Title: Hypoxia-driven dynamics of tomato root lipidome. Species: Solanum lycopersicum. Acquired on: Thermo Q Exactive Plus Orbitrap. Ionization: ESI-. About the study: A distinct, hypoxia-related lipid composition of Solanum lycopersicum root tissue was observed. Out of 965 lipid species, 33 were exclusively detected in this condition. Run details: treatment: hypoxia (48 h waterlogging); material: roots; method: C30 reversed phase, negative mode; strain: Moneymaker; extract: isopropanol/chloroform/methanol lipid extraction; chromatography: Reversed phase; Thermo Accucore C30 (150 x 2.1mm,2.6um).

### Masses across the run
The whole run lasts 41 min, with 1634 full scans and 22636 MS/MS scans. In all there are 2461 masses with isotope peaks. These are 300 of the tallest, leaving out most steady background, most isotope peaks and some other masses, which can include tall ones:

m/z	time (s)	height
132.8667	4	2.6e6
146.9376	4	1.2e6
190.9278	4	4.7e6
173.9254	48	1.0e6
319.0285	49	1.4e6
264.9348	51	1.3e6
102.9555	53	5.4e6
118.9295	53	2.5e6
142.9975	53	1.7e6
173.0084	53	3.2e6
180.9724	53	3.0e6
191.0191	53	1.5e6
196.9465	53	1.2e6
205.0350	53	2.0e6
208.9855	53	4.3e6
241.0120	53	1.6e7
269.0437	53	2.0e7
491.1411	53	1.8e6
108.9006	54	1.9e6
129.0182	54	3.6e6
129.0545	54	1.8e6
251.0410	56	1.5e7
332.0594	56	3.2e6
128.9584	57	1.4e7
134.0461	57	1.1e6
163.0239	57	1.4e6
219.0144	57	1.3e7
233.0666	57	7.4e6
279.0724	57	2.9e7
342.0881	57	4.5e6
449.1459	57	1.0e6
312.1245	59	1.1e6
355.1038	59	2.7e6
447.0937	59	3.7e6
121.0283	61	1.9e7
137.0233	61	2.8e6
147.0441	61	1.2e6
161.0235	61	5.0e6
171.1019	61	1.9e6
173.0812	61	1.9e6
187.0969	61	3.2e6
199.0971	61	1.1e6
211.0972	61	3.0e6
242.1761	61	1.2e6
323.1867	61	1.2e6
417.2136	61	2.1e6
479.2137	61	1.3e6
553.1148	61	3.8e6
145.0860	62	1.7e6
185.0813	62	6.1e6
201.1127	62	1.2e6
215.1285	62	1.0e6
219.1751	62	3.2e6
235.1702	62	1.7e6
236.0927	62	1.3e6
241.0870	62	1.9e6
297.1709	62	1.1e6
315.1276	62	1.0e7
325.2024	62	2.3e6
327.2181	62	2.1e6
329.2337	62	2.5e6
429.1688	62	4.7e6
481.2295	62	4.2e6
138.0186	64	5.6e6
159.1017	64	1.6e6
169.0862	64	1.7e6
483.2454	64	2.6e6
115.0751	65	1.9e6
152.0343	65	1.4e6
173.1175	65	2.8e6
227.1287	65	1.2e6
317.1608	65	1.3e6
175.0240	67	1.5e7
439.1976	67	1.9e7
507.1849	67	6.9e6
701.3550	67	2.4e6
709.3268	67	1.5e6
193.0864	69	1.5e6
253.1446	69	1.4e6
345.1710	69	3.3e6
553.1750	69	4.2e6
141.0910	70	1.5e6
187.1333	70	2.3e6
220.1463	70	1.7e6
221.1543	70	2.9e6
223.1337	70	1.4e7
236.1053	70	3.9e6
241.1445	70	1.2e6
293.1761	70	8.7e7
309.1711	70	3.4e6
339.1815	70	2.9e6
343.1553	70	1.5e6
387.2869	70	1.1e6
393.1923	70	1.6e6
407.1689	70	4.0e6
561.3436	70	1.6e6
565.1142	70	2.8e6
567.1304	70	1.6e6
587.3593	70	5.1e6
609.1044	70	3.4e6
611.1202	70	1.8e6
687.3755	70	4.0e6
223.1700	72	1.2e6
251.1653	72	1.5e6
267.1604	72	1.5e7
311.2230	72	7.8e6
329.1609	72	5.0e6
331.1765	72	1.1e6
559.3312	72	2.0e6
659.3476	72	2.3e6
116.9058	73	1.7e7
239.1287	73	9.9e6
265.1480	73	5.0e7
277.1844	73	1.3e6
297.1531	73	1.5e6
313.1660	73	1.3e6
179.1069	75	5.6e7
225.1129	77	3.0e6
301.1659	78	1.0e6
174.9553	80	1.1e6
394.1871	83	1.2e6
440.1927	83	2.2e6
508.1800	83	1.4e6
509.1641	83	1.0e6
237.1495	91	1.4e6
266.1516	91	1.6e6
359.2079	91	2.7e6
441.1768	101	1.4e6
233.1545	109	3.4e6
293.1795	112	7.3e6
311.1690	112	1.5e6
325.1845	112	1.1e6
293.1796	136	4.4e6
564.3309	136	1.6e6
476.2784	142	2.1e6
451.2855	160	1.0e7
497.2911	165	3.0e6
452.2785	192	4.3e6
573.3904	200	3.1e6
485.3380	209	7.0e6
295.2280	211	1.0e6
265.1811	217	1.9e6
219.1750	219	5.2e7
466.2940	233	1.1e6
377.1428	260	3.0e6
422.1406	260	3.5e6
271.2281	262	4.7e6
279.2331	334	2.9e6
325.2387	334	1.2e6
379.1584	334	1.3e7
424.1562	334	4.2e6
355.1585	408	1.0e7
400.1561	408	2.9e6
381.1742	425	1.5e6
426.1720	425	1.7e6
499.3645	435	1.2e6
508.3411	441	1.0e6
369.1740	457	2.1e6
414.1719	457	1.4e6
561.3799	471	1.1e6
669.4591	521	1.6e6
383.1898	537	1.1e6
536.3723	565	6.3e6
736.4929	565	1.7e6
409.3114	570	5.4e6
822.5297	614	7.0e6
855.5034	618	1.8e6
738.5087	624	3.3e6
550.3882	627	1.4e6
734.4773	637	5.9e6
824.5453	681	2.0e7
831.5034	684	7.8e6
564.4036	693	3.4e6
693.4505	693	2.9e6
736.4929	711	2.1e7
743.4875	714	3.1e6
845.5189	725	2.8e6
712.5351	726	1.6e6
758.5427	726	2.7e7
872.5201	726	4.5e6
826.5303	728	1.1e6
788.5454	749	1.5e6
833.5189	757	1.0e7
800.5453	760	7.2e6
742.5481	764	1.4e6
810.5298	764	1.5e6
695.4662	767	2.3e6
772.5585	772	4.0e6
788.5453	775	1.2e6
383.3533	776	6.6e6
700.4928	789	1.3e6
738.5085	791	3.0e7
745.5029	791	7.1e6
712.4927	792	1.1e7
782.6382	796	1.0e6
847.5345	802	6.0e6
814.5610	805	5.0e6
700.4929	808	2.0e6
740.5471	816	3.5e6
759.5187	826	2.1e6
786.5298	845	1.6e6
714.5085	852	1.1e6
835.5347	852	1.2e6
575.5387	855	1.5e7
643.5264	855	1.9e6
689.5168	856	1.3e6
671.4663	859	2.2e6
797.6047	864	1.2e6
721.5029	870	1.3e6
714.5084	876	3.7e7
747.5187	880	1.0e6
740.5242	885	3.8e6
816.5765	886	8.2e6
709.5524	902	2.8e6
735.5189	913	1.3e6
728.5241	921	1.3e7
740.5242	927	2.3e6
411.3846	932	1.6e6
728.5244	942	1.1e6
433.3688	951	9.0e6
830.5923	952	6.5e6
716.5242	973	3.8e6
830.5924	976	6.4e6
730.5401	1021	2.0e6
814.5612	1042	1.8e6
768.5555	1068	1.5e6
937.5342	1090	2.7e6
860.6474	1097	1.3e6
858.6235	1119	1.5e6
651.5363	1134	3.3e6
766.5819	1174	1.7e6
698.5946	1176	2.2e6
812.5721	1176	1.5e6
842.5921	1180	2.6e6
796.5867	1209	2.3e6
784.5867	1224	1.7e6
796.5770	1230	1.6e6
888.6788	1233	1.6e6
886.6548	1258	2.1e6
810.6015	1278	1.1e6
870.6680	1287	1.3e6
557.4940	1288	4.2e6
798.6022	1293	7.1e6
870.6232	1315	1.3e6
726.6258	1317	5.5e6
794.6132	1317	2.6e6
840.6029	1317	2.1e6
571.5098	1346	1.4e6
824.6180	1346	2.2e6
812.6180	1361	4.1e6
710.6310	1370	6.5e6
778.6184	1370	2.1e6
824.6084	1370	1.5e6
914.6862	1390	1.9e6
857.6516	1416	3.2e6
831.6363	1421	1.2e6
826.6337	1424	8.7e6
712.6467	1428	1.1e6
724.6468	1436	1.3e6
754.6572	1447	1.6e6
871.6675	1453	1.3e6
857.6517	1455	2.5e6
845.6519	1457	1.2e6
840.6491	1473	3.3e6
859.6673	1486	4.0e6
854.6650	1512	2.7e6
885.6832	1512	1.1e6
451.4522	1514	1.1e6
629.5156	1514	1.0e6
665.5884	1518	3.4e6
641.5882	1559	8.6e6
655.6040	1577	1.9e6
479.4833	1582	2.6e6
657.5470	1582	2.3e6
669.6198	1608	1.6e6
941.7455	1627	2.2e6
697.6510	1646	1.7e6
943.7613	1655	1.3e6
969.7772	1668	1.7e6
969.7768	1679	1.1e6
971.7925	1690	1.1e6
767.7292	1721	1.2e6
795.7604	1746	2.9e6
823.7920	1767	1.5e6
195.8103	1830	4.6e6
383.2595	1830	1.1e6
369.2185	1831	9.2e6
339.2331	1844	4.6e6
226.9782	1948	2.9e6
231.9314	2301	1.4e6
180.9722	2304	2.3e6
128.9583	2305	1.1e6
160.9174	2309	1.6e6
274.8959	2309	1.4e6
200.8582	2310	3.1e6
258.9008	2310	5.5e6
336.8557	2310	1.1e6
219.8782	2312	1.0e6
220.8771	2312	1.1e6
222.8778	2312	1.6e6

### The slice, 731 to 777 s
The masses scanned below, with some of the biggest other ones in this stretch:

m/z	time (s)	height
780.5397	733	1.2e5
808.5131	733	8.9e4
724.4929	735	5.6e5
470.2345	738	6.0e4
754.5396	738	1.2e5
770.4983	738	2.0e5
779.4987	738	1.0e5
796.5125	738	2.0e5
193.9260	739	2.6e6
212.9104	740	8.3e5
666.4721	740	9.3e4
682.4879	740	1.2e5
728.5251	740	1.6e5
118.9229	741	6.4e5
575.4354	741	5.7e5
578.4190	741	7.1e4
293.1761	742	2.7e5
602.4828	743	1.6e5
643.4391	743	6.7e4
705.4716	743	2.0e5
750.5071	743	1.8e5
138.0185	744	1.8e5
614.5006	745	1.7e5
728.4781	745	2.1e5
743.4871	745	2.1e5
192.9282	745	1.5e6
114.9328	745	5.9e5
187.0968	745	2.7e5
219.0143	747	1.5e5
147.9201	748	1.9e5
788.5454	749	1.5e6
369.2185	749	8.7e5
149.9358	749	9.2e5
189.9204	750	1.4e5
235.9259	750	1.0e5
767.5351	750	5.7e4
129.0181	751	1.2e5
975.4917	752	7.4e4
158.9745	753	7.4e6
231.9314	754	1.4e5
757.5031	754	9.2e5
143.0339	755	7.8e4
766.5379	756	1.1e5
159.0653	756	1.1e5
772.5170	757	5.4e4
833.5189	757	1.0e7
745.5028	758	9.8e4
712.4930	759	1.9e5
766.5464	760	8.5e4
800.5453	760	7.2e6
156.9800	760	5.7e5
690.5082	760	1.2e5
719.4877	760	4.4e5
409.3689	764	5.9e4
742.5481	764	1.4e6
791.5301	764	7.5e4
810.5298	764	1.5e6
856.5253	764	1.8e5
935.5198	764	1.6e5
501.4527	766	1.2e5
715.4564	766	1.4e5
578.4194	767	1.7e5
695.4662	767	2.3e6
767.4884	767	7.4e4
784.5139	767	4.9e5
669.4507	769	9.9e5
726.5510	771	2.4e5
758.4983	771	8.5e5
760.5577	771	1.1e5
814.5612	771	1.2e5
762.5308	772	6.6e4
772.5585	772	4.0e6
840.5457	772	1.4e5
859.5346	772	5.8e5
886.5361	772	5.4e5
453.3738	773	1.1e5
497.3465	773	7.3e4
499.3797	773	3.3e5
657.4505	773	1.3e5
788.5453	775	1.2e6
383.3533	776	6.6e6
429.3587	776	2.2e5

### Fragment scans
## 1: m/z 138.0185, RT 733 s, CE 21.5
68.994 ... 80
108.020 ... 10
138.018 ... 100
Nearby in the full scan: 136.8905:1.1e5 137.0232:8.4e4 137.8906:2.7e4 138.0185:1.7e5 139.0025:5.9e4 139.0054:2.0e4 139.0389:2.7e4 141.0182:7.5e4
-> Reads as inorganic or metal-containing ion. This scan alone may not settle the call.

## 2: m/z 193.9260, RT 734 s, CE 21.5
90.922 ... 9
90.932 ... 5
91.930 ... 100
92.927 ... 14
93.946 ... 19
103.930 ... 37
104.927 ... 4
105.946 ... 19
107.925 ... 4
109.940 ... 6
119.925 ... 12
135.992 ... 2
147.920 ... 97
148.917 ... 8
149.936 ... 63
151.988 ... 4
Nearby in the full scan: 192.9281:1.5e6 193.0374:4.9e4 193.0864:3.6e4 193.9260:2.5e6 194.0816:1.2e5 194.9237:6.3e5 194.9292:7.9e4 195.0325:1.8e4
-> Reads as inorganic or metal-containing ion.

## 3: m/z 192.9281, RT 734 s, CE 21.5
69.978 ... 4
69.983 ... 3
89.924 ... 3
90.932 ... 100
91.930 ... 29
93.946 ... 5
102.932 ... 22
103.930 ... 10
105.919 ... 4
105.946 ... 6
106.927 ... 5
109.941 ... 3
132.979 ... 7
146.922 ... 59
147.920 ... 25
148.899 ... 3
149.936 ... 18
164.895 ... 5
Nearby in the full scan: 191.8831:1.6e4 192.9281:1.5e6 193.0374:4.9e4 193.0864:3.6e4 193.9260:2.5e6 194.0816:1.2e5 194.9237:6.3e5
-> Reads as inorganic or metal-containing ion.

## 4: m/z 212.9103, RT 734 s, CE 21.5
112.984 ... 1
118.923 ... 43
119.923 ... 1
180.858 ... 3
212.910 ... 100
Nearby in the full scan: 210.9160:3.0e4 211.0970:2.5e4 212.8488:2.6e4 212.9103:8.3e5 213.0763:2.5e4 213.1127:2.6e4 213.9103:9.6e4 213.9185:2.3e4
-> Reads as inorganic or metal-containing ion.

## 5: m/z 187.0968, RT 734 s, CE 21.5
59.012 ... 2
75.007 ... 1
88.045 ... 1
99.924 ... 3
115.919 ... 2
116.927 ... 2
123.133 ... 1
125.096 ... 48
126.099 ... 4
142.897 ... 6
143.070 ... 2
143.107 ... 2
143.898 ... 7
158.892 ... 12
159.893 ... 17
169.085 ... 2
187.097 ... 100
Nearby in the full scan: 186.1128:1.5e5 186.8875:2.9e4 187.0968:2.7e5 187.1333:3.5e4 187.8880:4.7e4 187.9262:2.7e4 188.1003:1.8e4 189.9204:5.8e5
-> Reads as inorganic or metal-containing ion. This scan alone may not settle the call.

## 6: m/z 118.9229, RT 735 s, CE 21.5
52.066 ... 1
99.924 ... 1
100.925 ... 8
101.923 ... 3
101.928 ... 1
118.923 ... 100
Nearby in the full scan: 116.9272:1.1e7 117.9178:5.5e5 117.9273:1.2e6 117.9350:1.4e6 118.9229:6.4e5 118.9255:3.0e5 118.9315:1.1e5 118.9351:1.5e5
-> Reads as inorganic or metal-containing ion. The spectrum may be mixed.

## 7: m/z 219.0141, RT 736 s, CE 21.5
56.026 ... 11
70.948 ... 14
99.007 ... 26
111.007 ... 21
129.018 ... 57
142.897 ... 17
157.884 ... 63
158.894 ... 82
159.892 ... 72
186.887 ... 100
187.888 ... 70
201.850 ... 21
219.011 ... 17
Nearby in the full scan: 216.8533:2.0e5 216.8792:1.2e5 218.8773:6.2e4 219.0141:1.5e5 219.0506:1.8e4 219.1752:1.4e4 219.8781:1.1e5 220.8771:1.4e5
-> Reads as inorganic or metal-containing ion.

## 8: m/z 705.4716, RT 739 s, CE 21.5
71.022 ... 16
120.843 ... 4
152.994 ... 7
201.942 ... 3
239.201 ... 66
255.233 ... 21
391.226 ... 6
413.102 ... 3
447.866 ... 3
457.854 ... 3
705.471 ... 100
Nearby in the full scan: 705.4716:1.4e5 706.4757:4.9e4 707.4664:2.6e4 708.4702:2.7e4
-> Tentative composition C37H70O10P-.

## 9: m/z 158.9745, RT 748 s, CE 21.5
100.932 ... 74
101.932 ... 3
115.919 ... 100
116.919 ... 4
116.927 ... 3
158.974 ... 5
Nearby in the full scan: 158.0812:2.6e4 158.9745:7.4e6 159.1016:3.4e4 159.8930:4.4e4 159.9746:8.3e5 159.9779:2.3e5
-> Reads as inorganic or metal-containing ion.

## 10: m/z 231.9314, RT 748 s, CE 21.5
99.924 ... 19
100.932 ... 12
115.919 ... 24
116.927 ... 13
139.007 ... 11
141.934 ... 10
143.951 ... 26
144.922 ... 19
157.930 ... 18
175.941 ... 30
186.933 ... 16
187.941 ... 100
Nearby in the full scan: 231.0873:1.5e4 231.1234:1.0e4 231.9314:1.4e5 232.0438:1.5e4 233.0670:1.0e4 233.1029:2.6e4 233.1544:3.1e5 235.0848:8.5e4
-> Reads as inorganic or metal-containing ion.

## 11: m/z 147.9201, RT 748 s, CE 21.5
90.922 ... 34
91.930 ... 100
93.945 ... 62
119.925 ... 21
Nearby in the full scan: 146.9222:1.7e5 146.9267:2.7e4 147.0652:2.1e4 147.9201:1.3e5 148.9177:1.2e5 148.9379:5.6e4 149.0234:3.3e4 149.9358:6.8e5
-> Reads as inorganic or metal-containing ion.

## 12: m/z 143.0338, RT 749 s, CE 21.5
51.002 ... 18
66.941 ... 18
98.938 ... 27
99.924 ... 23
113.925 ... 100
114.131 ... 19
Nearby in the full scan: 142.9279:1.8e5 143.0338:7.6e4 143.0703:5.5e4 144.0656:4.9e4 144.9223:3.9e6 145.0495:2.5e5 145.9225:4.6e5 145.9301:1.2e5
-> Reads as inorganic or metal-containing ion. The spectrum may be mixed.

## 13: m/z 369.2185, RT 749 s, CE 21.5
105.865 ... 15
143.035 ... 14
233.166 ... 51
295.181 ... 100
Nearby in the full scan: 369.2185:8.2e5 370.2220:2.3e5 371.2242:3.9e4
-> Assigned product ions: 295.181 C19H23N2O-, 233.166 C14H21N2O-. Tentative composition C22H29N2O3-.

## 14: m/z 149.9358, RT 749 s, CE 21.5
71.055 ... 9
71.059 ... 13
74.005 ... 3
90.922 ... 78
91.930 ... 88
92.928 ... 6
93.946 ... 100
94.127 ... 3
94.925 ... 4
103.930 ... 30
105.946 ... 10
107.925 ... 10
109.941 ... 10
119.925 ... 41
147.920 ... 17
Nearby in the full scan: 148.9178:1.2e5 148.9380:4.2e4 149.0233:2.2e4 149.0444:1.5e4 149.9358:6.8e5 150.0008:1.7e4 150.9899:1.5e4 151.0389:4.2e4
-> Reads as inorganic or metal-containing ion.

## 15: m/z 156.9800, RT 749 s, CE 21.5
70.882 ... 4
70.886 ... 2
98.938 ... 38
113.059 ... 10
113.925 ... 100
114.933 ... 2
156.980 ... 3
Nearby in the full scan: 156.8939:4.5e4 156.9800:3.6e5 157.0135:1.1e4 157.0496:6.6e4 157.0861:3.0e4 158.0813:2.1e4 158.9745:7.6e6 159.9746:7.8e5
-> Reads as inorganic or metal-containing ion.

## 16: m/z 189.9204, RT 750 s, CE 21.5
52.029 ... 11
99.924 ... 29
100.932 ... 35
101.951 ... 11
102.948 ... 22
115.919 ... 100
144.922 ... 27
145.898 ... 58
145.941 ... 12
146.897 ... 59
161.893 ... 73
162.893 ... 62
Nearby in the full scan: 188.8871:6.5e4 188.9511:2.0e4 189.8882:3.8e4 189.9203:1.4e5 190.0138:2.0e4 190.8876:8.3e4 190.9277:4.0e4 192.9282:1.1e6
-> Reads as inorganic or metal-containing ion.

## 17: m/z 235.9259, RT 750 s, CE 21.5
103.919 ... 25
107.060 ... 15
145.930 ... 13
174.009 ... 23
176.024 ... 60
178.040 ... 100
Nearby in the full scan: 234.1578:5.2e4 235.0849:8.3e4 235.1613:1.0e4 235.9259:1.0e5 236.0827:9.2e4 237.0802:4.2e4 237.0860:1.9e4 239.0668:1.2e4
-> Reads as inorganic or metal-containing ion. This scan alone may not settle the call.

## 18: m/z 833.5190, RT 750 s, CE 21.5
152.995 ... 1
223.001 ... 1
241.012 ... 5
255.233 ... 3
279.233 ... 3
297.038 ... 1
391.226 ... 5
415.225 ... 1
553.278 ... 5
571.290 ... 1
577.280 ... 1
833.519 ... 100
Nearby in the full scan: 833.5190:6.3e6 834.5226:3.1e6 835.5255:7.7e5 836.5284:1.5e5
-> PI 16:0_18:2, C43H79O13P, [M-H]-; phosphatidylinositol by its class-specific fragments. Double-bond positions are not determined.

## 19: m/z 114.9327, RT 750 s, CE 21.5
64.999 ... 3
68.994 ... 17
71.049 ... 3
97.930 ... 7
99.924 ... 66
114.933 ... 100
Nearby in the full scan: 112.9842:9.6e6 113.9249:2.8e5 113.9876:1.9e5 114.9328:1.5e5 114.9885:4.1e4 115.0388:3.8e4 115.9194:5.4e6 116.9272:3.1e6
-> Reads as inorganic or metal-containing ion. This scan alone may not settle the call.

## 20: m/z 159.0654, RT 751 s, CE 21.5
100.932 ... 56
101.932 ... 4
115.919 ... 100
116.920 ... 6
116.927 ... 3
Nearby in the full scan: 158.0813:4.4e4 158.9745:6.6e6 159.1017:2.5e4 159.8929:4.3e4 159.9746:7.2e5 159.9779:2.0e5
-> Reads as inorganic or metal-containing ion. The spectrum may be mixed.

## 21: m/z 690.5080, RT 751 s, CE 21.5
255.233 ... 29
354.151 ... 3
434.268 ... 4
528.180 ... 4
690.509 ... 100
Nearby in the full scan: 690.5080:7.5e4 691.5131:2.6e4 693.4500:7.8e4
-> Assigned product ions: 434.268 C21H41NO6P-, 255.233 C16H31O2-. [M-H]- of C37H74NO8P; a weak lead is CCCCCCCCCCCCCCCC(=O)OC(COC(=O)CCCCCCCCCCCCCC)COP(=O)(O)OCCCN or something close to it.

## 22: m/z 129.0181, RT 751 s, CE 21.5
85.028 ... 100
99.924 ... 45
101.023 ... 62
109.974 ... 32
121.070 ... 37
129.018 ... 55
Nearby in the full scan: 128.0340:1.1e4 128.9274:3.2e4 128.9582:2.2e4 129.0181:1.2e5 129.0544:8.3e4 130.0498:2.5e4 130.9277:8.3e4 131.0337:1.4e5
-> Reads as inorganic or metal-containing ion. This scan alone may not settle the call. The spectrum may be mixed.

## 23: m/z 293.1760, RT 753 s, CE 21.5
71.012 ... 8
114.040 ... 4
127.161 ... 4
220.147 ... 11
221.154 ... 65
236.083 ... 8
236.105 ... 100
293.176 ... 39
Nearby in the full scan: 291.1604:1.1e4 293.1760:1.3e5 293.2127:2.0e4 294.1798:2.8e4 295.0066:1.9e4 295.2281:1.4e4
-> Ion C17H25O4-, likely [M-H]- of C17H26O4; structure open.
Ranked candidates for C17H26O4 [M-H]-:
  CC(C)(C)C1=CC(O)(CCC(=O)O)C=C(C(C)(C)C)C1=O: 37%
  CCOC(=O)C1=CC(O)(C(C)(C)C)C(=O)C(C(C)(C)C)=C1: 4%
  (3,5-ditert-butyl-4-hydroxyphenyl) 3-hydroxypropanoate, CC(C)(C)c1cc(OC(=O)CCO)cc(C(C)(C)C)c1O: 4%
  other: 55%

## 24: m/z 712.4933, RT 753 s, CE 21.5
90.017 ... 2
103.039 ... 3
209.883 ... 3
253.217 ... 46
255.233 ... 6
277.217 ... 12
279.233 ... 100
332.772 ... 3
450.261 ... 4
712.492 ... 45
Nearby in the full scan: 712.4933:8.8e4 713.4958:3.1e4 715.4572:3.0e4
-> Assigned product ions: 279.233 C18H31O2-, 253.217 C16H29O2-. Ion C39H71NO8P-, likely [M-H]- of C39H72NO8P; structure open. Likely class: Glycerophospholipids.

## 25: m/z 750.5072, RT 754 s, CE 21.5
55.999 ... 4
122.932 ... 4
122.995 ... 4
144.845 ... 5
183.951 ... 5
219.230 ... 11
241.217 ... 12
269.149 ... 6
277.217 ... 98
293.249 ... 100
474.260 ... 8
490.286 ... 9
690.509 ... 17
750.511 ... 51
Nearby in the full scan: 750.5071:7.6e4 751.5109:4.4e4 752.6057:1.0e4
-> Ion C42H73NO8P-, likely [M-H]- of C42H74NO8P; structure open. Likely class: Glycerophospholipids.

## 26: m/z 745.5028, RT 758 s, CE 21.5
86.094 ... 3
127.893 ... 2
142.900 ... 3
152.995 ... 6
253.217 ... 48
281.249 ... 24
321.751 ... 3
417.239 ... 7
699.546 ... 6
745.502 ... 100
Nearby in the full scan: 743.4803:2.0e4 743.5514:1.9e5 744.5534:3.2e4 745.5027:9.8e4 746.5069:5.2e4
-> phosphatidylglycerol (or its isomer BMP); PG 16:1_18:1; C40H75O10P; [M-H]-. Chain lengths come from the fragments; sn-positions and double-bond positions are open.

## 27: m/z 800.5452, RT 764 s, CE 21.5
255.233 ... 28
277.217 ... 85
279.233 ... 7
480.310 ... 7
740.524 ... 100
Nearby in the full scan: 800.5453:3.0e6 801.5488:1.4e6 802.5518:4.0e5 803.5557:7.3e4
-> Assigned ions: 740.524 C41H75NO8P-, 480.310 C23H47NO7P-, 279.233 C18H31O2-, 277.217 C18H29O2-, 255.233 C16H31O2-. [M+HCOO]- of PC 16:0_18:3, C42H78NO8P (rule-based lipid annotation). Chain lengths come from the fragments; sn-positions and double-bond positions are open.

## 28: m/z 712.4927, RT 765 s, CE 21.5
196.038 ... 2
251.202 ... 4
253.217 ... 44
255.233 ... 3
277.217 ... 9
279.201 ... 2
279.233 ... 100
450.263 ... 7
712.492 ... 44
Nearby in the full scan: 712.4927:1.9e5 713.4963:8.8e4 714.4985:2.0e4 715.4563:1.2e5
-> Fragments are those of a phosphatidylethanolamine. Mass fits PE 16:1_18:2, C39H72NO8P, as [M-H]-.

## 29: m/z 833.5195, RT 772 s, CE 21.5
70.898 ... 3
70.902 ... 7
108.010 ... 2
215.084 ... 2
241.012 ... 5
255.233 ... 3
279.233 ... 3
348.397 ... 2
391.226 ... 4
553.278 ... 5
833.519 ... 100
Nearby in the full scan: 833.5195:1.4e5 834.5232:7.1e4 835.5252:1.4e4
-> PI 16:0_18:2, C43H79O13P, [M-H]-; phosphatidylinositol by its class-specific fragments.

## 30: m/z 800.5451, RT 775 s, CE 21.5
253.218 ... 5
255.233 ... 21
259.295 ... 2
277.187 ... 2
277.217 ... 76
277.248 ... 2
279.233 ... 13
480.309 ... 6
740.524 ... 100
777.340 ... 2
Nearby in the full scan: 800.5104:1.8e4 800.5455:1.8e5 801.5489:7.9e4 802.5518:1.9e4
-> The fragments point to phosphatidylcholine: PC 16:0_18:3, C42H78NO8P, [M+HCOO]-. Double-bond positions are not determined.

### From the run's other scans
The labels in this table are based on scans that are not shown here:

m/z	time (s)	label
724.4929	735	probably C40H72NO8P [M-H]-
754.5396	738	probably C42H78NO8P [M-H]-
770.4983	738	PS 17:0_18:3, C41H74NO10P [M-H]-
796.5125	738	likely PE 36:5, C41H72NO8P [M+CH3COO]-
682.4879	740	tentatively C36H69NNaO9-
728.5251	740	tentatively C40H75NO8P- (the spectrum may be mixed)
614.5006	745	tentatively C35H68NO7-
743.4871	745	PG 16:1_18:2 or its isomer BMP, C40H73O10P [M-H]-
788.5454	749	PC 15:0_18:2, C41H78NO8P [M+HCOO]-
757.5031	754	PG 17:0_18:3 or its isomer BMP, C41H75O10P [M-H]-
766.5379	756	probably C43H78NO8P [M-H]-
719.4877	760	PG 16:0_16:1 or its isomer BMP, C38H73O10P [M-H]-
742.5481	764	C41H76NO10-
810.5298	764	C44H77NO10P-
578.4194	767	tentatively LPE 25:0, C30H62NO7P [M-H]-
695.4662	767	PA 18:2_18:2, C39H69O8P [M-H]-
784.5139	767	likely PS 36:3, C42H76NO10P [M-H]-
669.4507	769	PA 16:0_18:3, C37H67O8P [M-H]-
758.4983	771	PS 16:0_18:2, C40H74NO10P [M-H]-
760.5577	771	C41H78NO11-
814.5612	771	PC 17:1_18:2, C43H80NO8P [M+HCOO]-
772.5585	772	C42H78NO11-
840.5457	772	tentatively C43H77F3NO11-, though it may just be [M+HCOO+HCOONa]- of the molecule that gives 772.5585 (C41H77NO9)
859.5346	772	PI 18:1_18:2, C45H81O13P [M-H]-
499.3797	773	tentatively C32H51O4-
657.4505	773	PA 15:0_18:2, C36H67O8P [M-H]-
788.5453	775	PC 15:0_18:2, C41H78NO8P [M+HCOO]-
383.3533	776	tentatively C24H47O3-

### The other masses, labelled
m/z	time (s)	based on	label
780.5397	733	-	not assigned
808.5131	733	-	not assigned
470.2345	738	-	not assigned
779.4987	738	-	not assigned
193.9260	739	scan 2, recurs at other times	probably an inorganic or metal-containing ion (perhaps background, or a peak's tail)
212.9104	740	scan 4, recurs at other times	probably an inorganic or metal-containing ion (perhaps background, or a peak's tail)
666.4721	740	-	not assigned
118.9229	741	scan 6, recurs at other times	probably an inorganic or metal-containing ion (perhaps background, or a peak's tail)
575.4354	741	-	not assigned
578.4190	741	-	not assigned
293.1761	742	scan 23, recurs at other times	probably C17H26O4 [M-H]- (perhaps background, or a peak's tail)
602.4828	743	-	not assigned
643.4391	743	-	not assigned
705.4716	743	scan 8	tentatively C37H70O10P-
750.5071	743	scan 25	probably C42H74NO8P [M-H]-
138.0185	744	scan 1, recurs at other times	probably an inorganic or metal-containing ion (perhaps background, or a peak's tail)
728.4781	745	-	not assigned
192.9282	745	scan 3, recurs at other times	probably an inorganic or metal-containing ion (perhaps background, or a peak's tail)
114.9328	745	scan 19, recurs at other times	probably an inorganic or metal-containing ion (perhaps background, or a peak's tail)
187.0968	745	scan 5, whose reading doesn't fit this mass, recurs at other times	not assigned (perhaps background, or a peak's tail)
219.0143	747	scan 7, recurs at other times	probably an inorganic or metal-containing ion (perhaps background, or a peak's tail)
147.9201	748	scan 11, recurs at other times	probably an inorganic or metal-containing ion (perhaps background, or a peak's tail)
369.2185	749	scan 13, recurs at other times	tentatively C22H29N2O3- (perhaps background, or a peak's tail)
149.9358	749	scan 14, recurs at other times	probably an inorganic or metal-containing ion (perhaps background, or a peak's tail)
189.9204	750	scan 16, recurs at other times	probably an inorganic or metal-containing ion (perhaps background, or a peak's tail)
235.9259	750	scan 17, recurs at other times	probably an inorganic or metal-containing ion (perhaps background, or a peak's tail)
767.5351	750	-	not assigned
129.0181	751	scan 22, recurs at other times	probably an inorganic or metal-containing ion (perhaps background, or a peak's tail)
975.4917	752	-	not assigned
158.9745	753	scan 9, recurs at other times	probably an inorganic or metal-containing ion (perhaps background, or a peak's tail)
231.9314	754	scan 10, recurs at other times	probably an inorganic or metal-containing ion (perhaps background, or a peak's tail)
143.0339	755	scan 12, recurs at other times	probably an inorganic or metal-containing ion (perhaps background, or a peak's tail)
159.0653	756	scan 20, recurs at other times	probably an inorganic or metal-containing ion (perhaps background, or a peak's tail)
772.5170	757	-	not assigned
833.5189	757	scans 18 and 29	PI 16:0_18:2, C43H79O13P [M-H]-
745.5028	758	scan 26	PG 16:1_18:1 or its isomer BMP, C40H75O10P [M-H]-
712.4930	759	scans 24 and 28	PE 16:1_18:2, C39H72NO8P [M-H]-
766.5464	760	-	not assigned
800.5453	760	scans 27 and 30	PC 16:0_18:3, C42H78NO8P [M+HCOO]-
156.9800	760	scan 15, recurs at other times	probably an inorganic or metal-containing ion (perhaps background, or a peak's tail)
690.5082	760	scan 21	tentatively CCCCCCCCCCCCCCCC(=O)OC(COC(=O)CCCCCCCCCCCCCC)COP(=O)(O)OCCCN or an isomer, C37H74NO8P [M-H]-
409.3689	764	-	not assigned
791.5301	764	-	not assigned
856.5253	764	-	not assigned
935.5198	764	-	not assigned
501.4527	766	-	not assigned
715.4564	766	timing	probably [M+HCOO]- of the molecule that gives 669.4507 (PA 16:0_18:3)
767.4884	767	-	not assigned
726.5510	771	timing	probably [M-H]- of the molecule that gives 772.5585 (C41H77NO9)
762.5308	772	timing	probably [M+Cl]- of the molecule that gives 772.5585 (C41H77NO9)
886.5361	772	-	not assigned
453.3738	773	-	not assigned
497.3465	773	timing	probably [M+CF3COO]- of the molecule that gives 383.3533 (tentatively C24H48O3)
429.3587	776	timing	probably [M+HCOO]- of the molecule that gives 383.3533 (tentatively C24H48O3)

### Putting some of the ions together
- At 769 s, 2 masses probably come from one molecule, PA 16:0_18:3 (C37H67O8P): 669.4507 [M-H]- and 715.4564 [M+HCOO]-.
- At 772 s, 3 masses probably come from one molecule, C41H77NO9: 772.5585 [M+HCOO]-, 726.5510 [M-H]- and 762.5308 [M+Cl]-.
- At 776 s, 3 masses probably come from one molecule, C24H48O3: 383.3533 [M-H]-, 429.3587 [M+HCOO]- and 497.3465 [M+CF3COO]-.